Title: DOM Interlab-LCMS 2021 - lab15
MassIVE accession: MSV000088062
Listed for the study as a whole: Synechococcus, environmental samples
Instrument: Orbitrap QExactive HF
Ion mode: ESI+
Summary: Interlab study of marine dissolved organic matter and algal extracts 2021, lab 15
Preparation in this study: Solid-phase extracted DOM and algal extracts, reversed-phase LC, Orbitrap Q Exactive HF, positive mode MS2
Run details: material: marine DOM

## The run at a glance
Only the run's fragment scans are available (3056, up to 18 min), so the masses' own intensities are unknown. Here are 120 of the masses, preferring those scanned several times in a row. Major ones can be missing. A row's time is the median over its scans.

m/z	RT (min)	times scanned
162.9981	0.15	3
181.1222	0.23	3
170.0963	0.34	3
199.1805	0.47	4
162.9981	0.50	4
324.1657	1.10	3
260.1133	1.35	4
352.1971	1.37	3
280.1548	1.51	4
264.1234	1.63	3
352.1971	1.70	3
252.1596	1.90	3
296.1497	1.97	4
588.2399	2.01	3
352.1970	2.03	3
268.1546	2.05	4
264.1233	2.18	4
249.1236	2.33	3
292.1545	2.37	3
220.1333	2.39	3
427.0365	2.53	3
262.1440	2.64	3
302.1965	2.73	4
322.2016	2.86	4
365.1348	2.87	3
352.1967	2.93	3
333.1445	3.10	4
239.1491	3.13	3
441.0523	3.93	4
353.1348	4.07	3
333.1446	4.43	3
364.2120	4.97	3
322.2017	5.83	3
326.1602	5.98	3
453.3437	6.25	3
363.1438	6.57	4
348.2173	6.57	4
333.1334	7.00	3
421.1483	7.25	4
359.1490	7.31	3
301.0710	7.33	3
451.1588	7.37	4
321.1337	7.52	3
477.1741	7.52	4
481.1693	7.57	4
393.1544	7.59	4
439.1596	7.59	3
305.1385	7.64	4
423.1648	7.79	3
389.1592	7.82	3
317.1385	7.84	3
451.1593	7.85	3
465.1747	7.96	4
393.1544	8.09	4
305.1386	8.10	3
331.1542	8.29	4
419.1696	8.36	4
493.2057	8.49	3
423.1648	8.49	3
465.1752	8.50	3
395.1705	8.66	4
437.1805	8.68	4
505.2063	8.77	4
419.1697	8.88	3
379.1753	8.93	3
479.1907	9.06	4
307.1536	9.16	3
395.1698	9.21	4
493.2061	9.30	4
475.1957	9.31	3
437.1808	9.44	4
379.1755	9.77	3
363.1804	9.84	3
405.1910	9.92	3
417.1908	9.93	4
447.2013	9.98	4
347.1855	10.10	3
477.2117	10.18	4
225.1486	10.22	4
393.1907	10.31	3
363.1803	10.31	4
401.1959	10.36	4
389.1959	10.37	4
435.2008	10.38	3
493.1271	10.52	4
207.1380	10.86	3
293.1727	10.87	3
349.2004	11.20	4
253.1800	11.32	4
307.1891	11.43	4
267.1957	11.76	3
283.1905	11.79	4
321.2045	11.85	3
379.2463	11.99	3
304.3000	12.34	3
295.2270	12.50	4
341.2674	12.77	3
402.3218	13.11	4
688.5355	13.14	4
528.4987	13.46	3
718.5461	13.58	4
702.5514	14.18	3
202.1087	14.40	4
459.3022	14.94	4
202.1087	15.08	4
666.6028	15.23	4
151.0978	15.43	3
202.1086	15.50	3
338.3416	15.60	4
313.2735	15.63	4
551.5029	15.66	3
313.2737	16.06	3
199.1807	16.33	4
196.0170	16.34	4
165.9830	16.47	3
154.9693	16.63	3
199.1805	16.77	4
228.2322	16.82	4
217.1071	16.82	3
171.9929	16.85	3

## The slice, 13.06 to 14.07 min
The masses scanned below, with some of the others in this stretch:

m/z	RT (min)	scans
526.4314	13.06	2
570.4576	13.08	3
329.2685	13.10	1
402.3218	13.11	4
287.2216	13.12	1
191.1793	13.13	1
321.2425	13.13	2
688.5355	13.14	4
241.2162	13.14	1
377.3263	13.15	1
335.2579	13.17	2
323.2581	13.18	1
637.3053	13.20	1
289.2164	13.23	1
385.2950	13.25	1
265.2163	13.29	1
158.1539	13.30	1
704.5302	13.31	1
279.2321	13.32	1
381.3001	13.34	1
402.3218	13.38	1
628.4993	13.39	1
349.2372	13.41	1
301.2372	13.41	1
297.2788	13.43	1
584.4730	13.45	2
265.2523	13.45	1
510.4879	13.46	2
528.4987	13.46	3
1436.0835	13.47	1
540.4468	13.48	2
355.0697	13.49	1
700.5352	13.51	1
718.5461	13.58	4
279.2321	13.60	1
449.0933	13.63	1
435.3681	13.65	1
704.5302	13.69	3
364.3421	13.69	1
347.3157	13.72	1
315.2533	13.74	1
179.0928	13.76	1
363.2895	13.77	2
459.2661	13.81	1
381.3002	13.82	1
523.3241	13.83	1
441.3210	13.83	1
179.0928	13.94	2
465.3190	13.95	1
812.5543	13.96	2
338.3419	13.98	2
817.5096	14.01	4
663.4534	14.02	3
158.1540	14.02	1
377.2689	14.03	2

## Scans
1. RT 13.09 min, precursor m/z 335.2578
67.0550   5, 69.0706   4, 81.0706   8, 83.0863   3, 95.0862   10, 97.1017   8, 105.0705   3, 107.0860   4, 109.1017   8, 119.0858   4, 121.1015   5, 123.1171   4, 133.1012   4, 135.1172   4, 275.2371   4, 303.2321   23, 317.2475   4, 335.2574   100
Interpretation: The ion is C21H35O3+. (p = 1.00).
Peaks:
67.0550 = C5H7+
69.0706 = C5H9+
81.0706 = C6H9+
83.0863 = C6H11+
95.0862 = C7H11+
97.1017 = C7H13+
105.0705 = C8H9+
107.0860 = C8H11+
109.1017 = C8H13+
119.0858 = C9H11+
121.1015 = C9H13+
123.1171 = C9H15+
133.1012 = C10H13+
135.1172 = C10H15+
275.2371 = C19H31O+ (loss of C2H4O2)
303.2321 = C20H31O2+ (loss of CH4O)
317.2475 = C21H33O2+ (loss of H2O)
335.2574 = C21H35O3+ (precursor)

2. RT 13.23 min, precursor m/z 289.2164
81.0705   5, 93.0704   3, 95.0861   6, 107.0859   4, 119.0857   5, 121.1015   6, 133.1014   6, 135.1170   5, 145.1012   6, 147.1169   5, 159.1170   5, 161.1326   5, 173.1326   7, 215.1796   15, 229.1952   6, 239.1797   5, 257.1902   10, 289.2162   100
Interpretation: The ion is C19H29O2+. (p = 1.00).
Peaks:
81.0705 = C6H9+
93.0704 = C7H9+
95.0861 = C7H11+
107.0859 = C8H11+
119.0857 = C9H11+
121.1015 = C9H13+
133.1014 = C10H13+
135.1170 = C10H15+
145.1012 = C11H13+
147.1169 = C11H15+
159.1170 = C12H15+
161.1326 = C12H17+
173.1326 = C13H17+
215.1796 = C16H23+ (loss of C3H6O2)
229.1952 = C17H25+ (loss of C2H4O2)
239.1797 = C18H23+
257.1902 = C18H25O+ (loss of CH4O)
289.2162 = C19H29O2+ (precursor)

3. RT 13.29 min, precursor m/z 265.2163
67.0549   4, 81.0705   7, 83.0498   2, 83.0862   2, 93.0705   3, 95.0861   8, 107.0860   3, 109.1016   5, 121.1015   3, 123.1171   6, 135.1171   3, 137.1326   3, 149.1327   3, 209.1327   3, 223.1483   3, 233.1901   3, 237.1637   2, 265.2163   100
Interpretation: The ion is C17H29O2+. (p = 1.00).
Peaks:
67.0549 = C5H7+
81.0705 = C6H9+
83.0498 = C5H7O+
83.0862 = C6H11+
93.0705 = C7H9+
95.0861 = C7H11+
107.0860 = C8H11+
109.1016 = C8H13+
121.1015 = C9H13+
123.1171 = C9H15+
135.1171 = C10H15+
137.1326 = C10H17+
149.1327 = C11H17+
233.1901 = C16H25O+ (loss of CH4O)
265.2163 = C17H29O2+ (precursor)

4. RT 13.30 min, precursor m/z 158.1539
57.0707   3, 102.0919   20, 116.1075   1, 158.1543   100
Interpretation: C9H20NO+; most likely C9H19NO as [M+H]+. No structure assigned. (p = 0.98).
Peaks:
57.0707 = C4H9+
102.0919 = C5H12NO+ (loss of C4H8)
158.1543 = C9H20NO+ (precursor)

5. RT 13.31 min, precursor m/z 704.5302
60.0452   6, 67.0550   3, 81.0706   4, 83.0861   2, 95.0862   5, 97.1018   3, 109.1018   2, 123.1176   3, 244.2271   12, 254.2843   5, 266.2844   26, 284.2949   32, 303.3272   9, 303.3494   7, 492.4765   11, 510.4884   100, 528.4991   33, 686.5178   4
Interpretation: [M+H]+ of C38H73NO10; a weak lead is Alpha-Galactouronosylceramide II, CCCCCCCCCCCCCCCC(O)C(COC1OC(C(=O)O)C(O)C(O)C1O)NC(=O)C(O)CCCCCCCCCCCC or something close to it. (p = 0.69). Likely class: Sphingolipids.
Peaks:
60.0452 = C2H6NO+
95.0862 = C7H11+
244.2271 = C14H30NO2+
254.2843 = C17H36N+
266.2844 = C18H36N+
284.2949 = C18H38NO+
510.4884 = C32H64NO3+
528.4991 = C32H66NO4+

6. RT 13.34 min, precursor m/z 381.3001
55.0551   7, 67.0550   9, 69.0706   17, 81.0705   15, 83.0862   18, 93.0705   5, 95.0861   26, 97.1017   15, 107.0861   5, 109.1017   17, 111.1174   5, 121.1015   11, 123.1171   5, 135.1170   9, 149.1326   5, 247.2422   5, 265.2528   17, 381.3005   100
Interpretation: The ion is C23H41O4+. (p = 1.00). Likely class: Glycerolipids.
Peaks:
55.0551 = C4H7+
67.0550 = C5H7+
69.0706 = C5H9+
81.0705 = C6H9+
83.0862 = C6H11+
93.0705 = C7H9+
95.0861 = C7H11+
97.1017 = C7H13+
107.0861 = C8H11+
109.1017 = C8H13+
111.1174 = C8H15+
121.1015 = C9H13+
123.1171 = C9H15+
135.1170 = C10H15+
149.1326 = C11H17+
247.2422 = C18H31+
265.2528 = C18H33O+
381.3005 = C23H41O4+ (precursor)

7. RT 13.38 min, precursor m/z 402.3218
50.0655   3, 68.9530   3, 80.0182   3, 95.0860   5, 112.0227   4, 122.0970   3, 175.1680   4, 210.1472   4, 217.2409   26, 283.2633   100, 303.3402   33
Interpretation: Tentative composition C22H44NO5+. A better scan would help confirm this. (p = 0.73).
Peaks:
95.0860 = C7H11+
283.2633 = C18H35O2+

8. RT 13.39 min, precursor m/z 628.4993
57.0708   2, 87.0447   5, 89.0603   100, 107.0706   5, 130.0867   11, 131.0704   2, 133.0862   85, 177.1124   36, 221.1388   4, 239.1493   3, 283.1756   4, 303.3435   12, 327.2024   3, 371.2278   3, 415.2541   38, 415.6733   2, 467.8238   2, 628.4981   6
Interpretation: C32H70NO10+; most likely C32H66O10 as [M+NH4]+. No structure assigned. (p = 0.92). Likely class: Organooxygen compounds.
Peaks:
87.0447 = C4H7O2+
89.0603 = C4H9O2+
107.0706 = C4H11O3+
133.0862 = C6H13O3+
177.1124 = C8H17O4+
283.1756 = C12H27O7+
415.2541 = C18H39O10+
628.4981 = C32H70NO10+ (precursor)
Structure candidates for C32H66O10 [M+NH4]+, most likely first:
CCCCCCCCCCCCCCOCCOCCOCCOCCOCCOCCOCCOCCOCCO, p=0.50
other, p=0.50

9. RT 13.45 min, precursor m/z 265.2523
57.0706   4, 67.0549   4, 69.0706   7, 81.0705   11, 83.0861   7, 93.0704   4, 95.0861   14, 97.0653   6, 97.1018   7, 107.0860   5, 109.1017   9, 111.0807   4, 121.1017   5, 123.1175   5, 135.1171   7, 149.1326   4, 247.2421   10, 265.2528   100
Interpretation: The ion is C18H33O+. (p = 1.00).
Peaks:
57.0706 = C4H9+
67.0549 = C5H7+
69.0706 = C5H9+
81.0705 = C6H9+
83.0861 = C6H11+
93.0704 = C7H9+
95.0861 = C7H11+
97.0653 = C6H9O+
97.1018 = C7H13+
107.0860 = C8H11+
109.1017 = C8H13+
111.0807 = C7H11O+
121.1017 = C9H13+
123.1175 = C9H15+
135.1171 = C10H15+
149.1326 = C11H17+
247.2421 = C18H31+ (loss of H2O)
265.2528 = C18H33O+ (precursor)

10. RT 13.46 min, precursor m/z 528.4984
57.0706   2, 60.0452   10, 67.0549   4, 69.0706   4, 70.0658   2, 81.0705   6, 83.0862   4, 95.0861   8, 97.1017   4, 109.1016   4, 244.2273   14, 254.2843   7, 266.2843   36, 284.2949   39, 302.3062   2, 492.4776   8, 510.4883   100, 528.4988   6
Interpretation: The ion is C32H66NO4+. (p = 1.00). Likely class: Sphingolipids.
Peaks:
60.0452 = C2H6NO+
81.0705 = C6H9+
83.0862 = C6H11+
95.0861 = C7H11+
97.1017 = C7H13+
244.2273 = C14H30NO2+
254.2843 = C17H36N+
266.2843 = C18H36N+
284.2949 = C18H38NO+
492.4776 = C32H62NO2+ (loss of 2 H2O)
510.4883 = C32H64NO3+ (loss of H2O)
528.4988 = C32H66NO4+ (precursor)

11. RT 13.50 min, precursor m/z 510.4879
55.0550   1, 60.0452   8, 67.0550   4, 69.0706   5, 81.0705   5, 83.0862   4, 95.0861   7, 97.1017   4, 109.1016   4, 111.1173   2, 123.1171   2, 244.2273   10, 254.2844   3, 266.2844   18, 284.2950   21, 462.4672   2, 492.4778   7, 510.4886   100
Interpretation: The ion is C32H64NO3+. (p = 1.00).
Peaks:
55.0550 = C4H7+
60.0452 = C2H6NO+
67.0550 = C5H7+
69.0706 = C5H9+
81.0705 = C6H9+
83.0862 = C6H11+
95.0861 = C7H11+
97.1017 = C7H13+
109.1016 = C8H13+
111.1173 = C8H15+
123.1171 = C9H15+
244.2273 = C14H30NO2+
254.2844 = C17H36N+
266.2844 = C18H36N+
284.2950 = C18H38NO+
462.4672 = C31H60NO+ (loss of CH4O2)
492.4778 = C32H62NO2+ (loss of H2O)
510.4886 = C32H64NO3+ (precursor)

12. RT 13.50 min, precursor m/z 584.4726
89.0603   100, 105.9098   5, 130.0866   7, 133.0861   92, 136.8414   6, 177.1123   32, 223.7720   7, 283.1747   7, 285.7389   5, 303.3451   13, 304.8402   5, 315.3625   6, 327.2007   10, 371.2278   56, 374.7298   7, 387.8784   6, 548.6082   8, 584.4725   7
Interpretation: [M+NH4]+ of C30H62O9; a weak lead is CCCCCCCCCCCCCCOCCOCCOCCOCCOCCOCCOCCOCCO or something close to it. A better scan would help confirm this. (p = 0.66).
Peaks:
89.0603 = C4H9O2+
133.0861 = C6H13O3+
177.1123 = C8H17O4+
371.2278 = C16H35O9+
584.4725 = C30H66NO9+ (precursor)

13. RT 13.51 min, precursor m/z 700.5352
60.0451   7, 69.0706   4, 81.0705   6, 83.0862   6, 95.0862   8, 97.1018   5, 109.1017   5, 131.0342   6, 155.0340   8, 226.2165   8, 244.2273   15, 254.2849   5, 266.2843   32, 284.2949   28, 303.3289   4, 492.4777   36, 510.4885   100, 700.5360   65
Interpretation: The ion is C39H74NO9+. This ion alone may not settle the call. (p = 0.95).
Peaks:
60.0451 = C2H6NO+
69.0706 = C5H9+
81.0705 = C6H9+
83.0862 = C6H11+
95.0862 = C7H11+
97.1018 = C7H13+
109.1017 = C8H13+
131.0342 = C5H7O4+
155.0340 = C7H7O4+
226.2165 = C14H28NO+
244.2273 = C14H30NO2+
254.2849 = C17H36N+
266.2843 = C18H36N+
284.2949 = C18H38NO+
492.4777 = C32H62NO2+
510.4885 = C32H64NO3+
700.5360 = C39H74NO9+ (precursor)

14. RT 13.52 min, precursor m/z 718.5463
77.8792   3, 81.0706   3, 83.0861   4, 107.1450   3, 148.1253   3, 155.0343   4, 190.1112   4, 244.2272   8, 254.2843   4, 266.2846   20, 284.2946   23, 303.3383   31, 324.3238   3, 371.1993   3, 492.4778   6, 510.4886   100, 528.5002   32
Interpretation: C39H76NO10+; most likely C39H75NO10 as [M+H]+. No structure assigned. (p = 0.90). Likely class: Sphingolipids.
Peaks:
83.0861 = C6H11+
155.0343 = C7H7O4+
244.2272 = C14H30NO2+
254.2843 = C17H36N+
266.2846 = C18H36N+
284.2946 = C18H38NO+
492.4778 = C32H62NO2+
510.4886 = C32H64NO3+
528.5002 = C32H66NO4+
Structure candidates for C39H75NO10 [M+H]+, most likely first:
CCCCCCCCCCCCCCCC(O)C(COC1OC(C(=O)OC)C(O)C(O)C1O)NC(=O)C(O)CCCCCCCCCCCC, p=0.16
other, p=0.84

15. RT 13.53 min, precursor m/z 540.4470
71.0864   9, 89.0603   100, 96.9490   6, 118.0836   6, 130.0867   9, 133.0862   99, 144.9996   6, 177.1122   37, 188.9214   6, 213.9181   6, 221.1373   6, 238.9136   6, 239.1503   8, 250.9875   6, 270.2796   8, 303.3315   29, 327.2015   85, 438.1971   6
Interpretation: [M+NH4]+ of C28H58O8; a weak lead is CCCCCCCCCCCCCCOCCOCCOCCOCCOCCOCCOCCO or something close to it. (p = 0.58). Likely class: Organooxygen compounds.
Peaks:
71.0864 = C5H11+
239.1503 = C10H23O6+
270.2796 = C17H36NO+
327.2015 = C14H31O8+

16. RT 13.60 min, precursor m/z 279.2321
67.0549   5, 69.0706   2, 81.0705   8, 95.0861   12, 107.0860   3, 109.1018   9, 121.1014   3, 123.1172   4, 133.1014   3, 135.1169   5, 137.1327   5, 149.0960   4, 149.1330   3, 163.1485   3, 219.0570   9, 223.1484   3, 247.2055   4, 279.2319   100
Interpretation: A weak lead: FA 17:3 methyl ester, C18H30O2, [M+H]+. (p = 0.52).
Peaks:
67.0549 = C5H7+
69.0706 = C5H9+
81.0705 = C6H9+
95.0861 = C7H11+
107.0860 = C8H11+
109.1018 = C8H13+
121.1014 = C9H13+
123.1172 = C9H15+
133.1014 = C10H13+
135.1169 = C10H15+
137.1327 = C10H17+
149.0960 = C10H13O+
149.1330 = C11H17+
163.1485 = C12H19+
247.2055 = C17H27O+ (loss of CH4O)
279.2319 = C18H31O2+ (precursor)

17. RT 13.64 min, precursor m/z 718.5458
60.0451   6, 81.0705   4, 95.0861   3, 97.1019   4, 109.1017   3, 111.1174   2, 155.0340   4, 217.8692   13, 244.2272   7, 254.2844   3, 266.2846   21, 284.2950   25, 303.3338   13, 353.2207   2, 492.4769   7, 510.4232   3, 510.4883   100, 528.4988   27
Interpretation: C39H76NO10+; most likely C39H75NO10 as [M+H]+. No structure assigned. (p = 0.92). Likely class: Sphingolipids.
Peaks:
60.0451 = C2H6NO+
81.0705 = C6H9+
244.2272 = C14H30NO2+
266.2846 = C18H36N+
284.2950 = C18H38NO+
510.4883 = C32H64NO3+
528.4988 = C32H66NO4+
Structure candidates for C39H75NO10 [M+H]+, most likely first:
CCCCCCCCCCCCCCCC(O)C(COC1OC(C(=O)OC)C(O)C(O)C1O)NC(=O)C(O)CCCCCCCCCCCC, p=0.16
other, p=0.84

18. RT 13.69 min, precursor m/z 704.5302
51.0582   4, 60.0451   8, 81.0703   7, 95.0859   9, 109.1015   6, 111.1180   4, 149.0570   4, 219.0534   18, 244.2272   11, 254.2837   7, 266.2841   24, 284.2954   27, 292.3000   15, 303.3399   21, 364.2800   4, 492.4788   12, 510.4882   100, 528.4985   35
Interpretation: [M+H]+ of C38H73NO10; a weak lead is Alpha-Galactouronosylceramide II, CCCCCCCCCCCCCCCC(O)C(COC1OC(C(=O)O)C(O)C(O)C1O)NC(=O)C(O)CCCCCCCCCCCC or something close to it. (p = 0.67). Likely class: Sphingolipids.
Peaks:
60.0451 = C2H6NO+
81.0703 = C6H9+
95.0859 = C7H11+
109.1015 = C8H13+
111.1180 = C8H15+
219.0534 = C11H9NO4+•
244.2272 = C14H30NO2+
284.2954 = C18H38NO+
292.3000 = C20H38N+
492.4788 = C32H62NO2+
510.4882 = C32H64NO3+
528.4985 = C32H66NO4+

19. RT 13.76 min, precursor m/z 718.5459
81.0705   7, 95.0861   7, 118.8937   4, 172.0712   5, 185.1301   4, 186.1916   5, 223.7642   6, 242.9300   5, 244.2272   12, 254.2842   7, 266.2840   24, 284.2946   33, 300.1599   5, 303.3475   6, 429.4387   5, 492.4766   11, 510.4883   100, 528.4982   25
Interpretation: C39H76NO10+; most likely C39H75NO10 as [M+H]+. No structure assigned. (p = 0.90). Likely class: Sphingolipids.
Peaks:
81.0705 = C6H9+
95.0861 = C7H11+
244.2272 = C14H30NO2+
254.2842 = C17H36N+
284.2946 = C18H38NO+
300.1599 = C18H22NO3+
510.4883 = C32H64NO3+
Structure candidates for C39H75NO10 [M+H]+, most likely first:
CCCCCCCCCCCCCCCC(O)C(COC1OC(C(=O)OC)C(O)C(O)C1O)NC(=O)C(O)CCCCCCCCCCCC, p=0.16
other, p=0.84

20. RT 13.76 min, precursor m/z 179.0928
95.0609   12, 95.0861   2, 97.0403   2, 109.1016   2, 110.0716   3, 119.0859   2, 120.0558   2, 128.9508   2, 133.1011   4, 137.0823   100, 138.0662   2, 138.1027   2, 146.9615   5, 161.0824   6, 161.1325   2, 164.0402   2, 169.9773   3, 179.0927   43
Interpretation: The ion is C8H11N4O+. (p = 1.00).
Peaks:
95.0609 = C5H7N2+ (loss of C3H4N2O)
137.0823 = C6H9N4+ (loss of C2H2O)
161.0824 = C8H9N4+ (loss of H2O)
179.0927 = C8H11N4O+ (precursor)

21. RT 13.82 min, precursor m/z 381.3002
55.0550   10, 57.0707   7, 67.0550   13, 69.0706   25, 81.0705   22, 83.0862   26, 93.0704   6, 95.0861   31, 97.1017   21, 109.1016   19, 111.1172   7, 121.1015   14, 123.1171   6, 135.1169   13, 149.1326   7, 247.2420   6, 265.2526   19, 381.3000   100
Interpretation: The ion is C23H41O4+. (p = 1.00). Likely class: Glycerolipids.
Peaks:
55.0550 = C4H7+
57.0707 = C4H9+
67.0550 = C5H7+
69.0706 = C5H9+
81.0705 = C6H9+
83.0862 = C6H11+
93.0704 = C7H9+
95.0861 = C7H11+
97.1017 = C7H13+
109.1016 = C8H13+
111.1172 = C8H15+
121.1015 = C9H13+
123.1171 = C9H15+
135.1169 = C10H15+
149.1326 = C11H17+
247.2420 = C18H31+
265.2526 = C18H33O+
381.3000 = C23H41O4+ (precursor)

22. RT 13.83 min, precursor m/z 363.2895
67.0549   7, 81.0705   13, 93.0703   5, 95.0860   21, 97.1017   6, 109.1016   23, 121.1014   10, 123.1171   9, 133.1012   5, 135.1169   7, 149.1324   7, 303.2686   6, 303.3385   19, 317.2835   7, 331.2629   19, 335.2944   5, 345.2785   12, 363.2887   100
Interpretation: The ion is C23H39O3+. (p = 1.00).
Peaks:
67.0549 = C5H7+
81.0705 = C6H9+
93.0703 = C7H9+
95.0860 = C7H11+
97.1017 = C7H13+
109.1016 = C8H13+
121.1014 = C9H13+
123.1171 = C9H15+
133.1012 = C10H13+
135.1169 = C10H15+
149.1324 = C11H17+
303.2686 = C21H35O+ (loss of C2H4O2)
335.2944 = C22H39O2+ (loss of CO)
363.2887 = C23H39O3+ (precursor)

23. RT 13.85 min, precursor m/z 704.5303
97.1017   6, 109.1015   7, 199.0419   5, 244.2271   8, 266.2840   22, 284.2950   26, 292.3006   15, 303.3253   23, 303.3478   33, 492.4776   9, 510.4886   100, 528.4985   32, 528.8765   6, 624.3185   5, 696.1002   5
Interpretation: [M+H]+ of C38H73NO10; a weak lead is Alpha-Galactouronosylceramide II, CCCCCCCCCCCCCCCC(O)C(COC1OC(C(=O)O)C(O)C(O)C1O)NC(=O)C(O)CCCCCCCCCCCC or something close to it. (p = 0.65). Likely class: Sphingolipids.
Peaks:
97.1017 = C7H13+
109.1015 = C8H13+
244.2271 = C14H30NO2+
284.2950 = C18H38NO+
292.3006 = C20H38N+
492.4776 = C32H62NO2+
510.4886 = C32H64NO3+
528.4985 = C32H66NO4+

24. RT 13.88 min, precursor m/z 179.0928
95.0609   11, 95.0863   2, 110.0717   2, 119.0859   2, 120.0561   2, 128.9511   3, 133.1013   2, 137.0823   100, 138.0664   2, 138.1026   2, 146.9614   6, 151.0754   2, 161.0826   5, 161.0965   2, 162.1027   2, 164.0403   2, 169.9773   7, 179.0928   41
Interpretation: C8H11N4O+; most likely C8H10N4O as [M+H]+. No structure assigned. (p = 0.88).
Peaks:
95.0609 = C5H7N2+ (loss of C3H4N2O)
137.0823 = C6H9N4+ (loss of C2H2O)
161.0826 = C8H9N4+ (loss of H2O)
179.0928 = C8H11N4O+ (precursor)

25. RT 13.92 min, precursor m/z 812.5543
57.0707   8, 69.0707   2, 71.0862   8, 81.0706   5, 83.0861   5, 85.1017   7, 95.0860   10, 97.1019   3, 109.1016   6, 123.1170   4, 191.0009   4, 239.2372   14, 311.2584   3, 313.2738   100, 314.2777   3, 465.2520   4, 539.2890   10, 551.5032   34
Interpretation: Fragments are those of a sulfoquinovosyldiacylglycerol. Mass fits SQDG 16:0_16:0, C41H78O12S, as [M+NH4]+.
Peaks:
57.0707 = C4H9+
71.0862 = C5H11+
81.0706 = C6H9+
83.0861 = C6H11+
85.1017 = C6H13+
95.0860 = C7H11+
109.1016 = C8H13+
123.1170 = C9H15+
239.2372 = C16H31O+
313.2738 = C19H37O3+
539.2890 = C25H47O10S+
551.5032 = C35H67O4+

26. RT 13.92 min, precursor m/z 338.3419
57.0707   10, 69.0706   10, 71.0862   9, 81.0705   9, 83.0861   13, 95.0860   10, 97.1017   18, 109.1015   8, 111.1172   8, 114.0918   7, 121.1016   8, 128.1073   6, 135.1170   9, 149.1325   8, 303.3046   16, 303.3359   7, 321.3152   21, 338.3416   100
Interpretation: C22H44NO+; most likely C22H43NO as [M+H]+. No structure assigned. (p = 0.97). Likely class: Fatty Acyls.
Peaks:
57.0707 = C4H9+
69.0706 = C5H9+
71.0862 = C5H11+
81.0705 = C6H9+
83.0861 = C6H11+
95.0860 = C7H11+
97.1017 = C7H13+
109.1015 = C8H13+
111.1172 = C8H15+
114.0918 = C6H12NO+
121.1016 = C9H13+
128.1073 = C7H14NO+
135.1170 = C10H15+
149.1325 = C11H17+
303.3046 = C22H39+ (loss of H2O + NH3)
321.3152 = C22H41O+ (loss of NH3)
338.3416 = C22H44NO+ (precursor)

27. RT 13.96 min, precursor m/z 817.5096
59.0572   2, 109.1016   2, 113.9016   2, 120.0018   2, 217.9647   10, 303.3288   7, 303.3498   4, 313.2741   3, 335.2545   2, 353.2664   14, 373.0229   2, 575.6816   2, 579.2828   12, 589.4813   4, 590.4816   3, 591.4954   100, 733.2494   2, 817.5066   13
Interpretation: A weak lead: SQDG 32:0, C41H78O12S, [M+Na]+. (p = 0.67).
Peaks:
353.2664 = C19H38NaO4+
579.2828 = C25H48NaO11S+
817.5066 = C41H78NaO12S+ (precursor)

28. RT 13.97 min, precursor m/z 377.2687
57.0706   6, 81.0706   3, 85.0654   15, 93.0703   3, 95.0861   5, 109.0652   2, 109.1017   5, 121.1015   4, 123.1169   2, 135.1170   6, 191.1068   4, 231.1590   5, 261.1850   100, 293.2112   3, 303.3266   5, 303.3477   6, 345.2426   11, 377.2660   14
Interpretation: The ion is C23H37O4+. (p = 0.99).
Peaks:
57.0706 = C4H9+
85.0654 = C5H9O+
95.0861 = C7H11+
109.1017 = C8H13+
135.1170 = C10H15+
191.1068 = C12H15O2+
231.1590 = C12H23O4+
261.1850 = C17H25O2+
345.2426 = C22H33O3+ (loss of CH4O)
377.2660 = C23H37O4+ (precursor)

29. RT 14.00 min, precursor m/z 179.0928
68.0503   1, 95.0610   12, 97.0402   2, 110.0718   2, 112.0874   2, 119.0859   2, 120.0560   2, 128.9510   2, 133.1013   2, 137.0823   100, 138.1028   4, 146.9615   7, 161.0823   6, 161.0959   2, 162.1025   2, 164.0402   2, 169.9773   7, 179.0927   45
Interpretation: C8H11N4O+; most likely C8H10N4O as [M+H]+. No structure assigned. (p = 0.89).
Peaks:
95.0610 = C5H7N2+ (loss of C3H4N2O)
137.0823 = C6H9N4+ (loss of C2H2O)
161.0823 = C8H9N4+ (loss of H2O)
179.0927 = C8H11N4O+ (precursor)

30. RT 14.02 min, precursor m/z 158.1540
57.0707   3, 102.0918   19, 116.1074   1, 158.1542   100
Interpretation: C9H20NO+; most likely C9H19NO as [M+H]+. No structure assigned. (p = 0.98).
Peaks:
57.0707 = C4H9+
102.0918 = C5H12NO+ (loss of C4H8)
158.1542 = C9H20NO+ (precursor)

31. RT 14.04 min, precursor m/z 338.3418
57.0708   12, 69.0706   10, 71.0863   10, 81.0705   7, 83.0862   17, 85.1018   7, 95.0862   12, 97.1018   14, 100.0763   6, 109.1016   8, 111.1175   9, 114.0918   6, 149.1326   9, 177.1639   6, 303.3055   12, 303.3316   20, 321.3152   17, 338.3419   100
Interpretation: A weak lead: FA 22:1 amide, C22H43NO, [M+H]+. (p = 0.65).
Peaks:
57.0708 = C4H9+
69.0706 = C5H9+
71.0863 = C5H11+
81.0705 = C6H9+
83.0862 = C6H11+
85.1018 = C6H13+
95.0862 = C7H11+
97.1018 = C7H13+
100.0763 = C5H10NO+
109.1016 = C8H13+
111.1175 = C8H15+
114.0918 = C6H12NO+
149.1326 = C11H17+
177.1639 = C13H21+
303.3055 = C22H39+ (loss of H2O + NH3)
321.3152 = C22H41O+ (loss of NH3)
338.3419 = C22H44NO+ (precursor)

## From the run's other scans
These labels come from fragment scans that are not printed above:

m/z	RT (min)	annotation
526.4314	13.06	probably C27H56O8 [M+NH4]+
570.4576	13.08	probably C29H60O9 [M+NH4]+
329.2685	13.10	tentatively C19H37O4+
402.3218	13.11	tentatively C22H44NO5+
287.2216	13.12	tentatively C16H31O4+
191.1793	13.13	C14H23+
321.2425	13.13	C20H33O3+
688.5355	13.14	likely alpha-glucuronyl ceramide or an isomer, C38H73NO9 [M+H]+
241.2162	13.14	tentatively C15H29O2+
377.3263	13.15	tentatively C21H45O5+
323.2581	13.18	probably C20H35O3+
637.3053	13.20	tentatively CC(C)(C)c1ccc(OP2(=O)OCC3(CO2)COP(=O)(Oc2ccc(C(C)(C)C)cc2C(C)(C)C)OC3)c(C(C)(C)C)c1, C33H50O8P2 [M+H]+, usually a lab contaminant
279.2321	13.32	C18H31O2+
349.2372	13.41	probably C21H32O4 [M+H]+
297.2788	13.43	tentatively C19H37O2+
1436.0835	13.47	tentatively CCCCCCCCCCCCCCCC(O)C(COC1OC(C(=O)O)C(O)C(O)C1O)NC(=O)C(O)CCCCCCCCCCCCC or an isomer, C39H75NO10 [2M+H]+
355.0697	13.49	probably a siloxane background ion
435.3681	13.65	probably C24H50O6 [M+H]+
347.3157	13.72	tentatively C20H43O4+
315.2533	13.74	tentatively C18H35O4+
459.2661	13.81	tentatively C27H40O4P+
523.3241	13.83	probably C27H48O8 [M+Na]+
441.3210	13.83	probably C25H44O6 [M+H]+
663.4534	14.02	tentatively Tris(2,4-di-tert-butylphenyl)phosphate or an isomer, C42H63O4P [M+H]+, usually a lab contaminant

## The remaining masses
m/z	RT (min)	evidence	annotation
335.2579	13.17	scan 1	C21H35O3+
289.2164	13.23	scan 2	C19H29O2+
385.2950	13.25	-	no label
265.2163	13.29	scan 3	C17H29O2+
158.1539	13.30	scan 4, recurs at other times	probably C9H19NO [M+H]+ (perhaps background, or a peak's tail)
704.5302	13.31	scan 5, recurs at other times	tentatively Alpha-Galactouronosylceramide II or an isomer, C38H73NO10 [M+H]+ (perhaps background, or a peak's tail)
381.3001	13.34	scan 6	C23H41O4+
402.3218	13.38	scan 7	tentatively C22H44NO5+
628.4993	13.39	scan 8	probably C32H66O10 [M+NH4]+
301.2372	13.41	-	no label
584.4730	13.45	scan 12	tentatively CCCCCCCCCCCCCCOCCOCCOCCOCCOCCOCCOCCOCCO or an isomer, C30H62O9 [M+NH4]+, usually a lab contaminant
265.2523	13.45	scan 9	C18H33O+
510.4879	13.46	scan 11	C32H64NO3+
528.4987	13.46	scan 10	C32H66NO4+
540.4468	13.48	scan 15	tentatively CCCCCCCCCCCCCCOCCOCCOCCOCCOCCOCCOCCO or an isomer, C28H58O8 [M+NH4]+, usually a lab contaminant
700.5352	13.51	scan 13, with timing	probably [M+H-H2O]+ of the molecule that gives 1436.0835 (C39H75NO10)
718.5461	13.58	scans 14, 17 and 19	probably C39H75NO10 [M+H]+
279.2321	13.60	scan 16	tentatively FA 17:3 methyl ester, C18H30O2 [M+H]+
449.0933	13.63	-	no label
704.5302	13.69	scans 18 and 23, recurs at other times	tentatively Alpha-Galactouronosylceramide II or an isomer, C38H73NO10 [M+H]+ (perhaps background, or a peak's tail)
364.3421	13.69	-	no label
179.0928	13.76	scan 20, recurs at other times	C8H11N4O+ (perhaps background, or a peak's tail)
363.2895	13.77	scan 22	C23H39O3+
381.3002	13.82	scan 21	C23H41O4+
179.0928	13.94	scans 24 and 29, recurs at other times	probably C8H10N4O [M+H]+ (perhaps background, or a peak's tail)
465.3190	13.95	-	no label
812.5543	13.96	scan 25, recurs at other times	SQDG 16:0_16:0, C41H78O12S [M+NH4]+ (perhaps background, or a peak's tail)
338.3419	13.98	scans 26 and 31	tentatively FA 22:1 amide, C22H43NO [M+H]+, usually a lab contaminant
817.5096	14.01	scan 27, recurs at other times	tentatively SQDG 32:0, C41H78O12S [M+Na]+ (perhaps background, or a peak's tail)
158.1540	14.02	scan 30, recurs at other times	probably C9H19NO [M+H]+ (perhaps background, or a peak's tail)
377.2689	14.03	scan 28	C23H37O4+

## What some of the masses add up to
- At 13.47 min, 2 masses probably come from one molecule, tentatively CCCCCCCCCCCCCCCC(O)C(COC1OC(C(=O)O)C(O)C(O)C1O)NC(=O)C(O)CCCCCCCCCCCCC or an isomer (C39H75NO10): 1436.0835 [2M+H]+ and 700.5352 [M+H-H2O]+.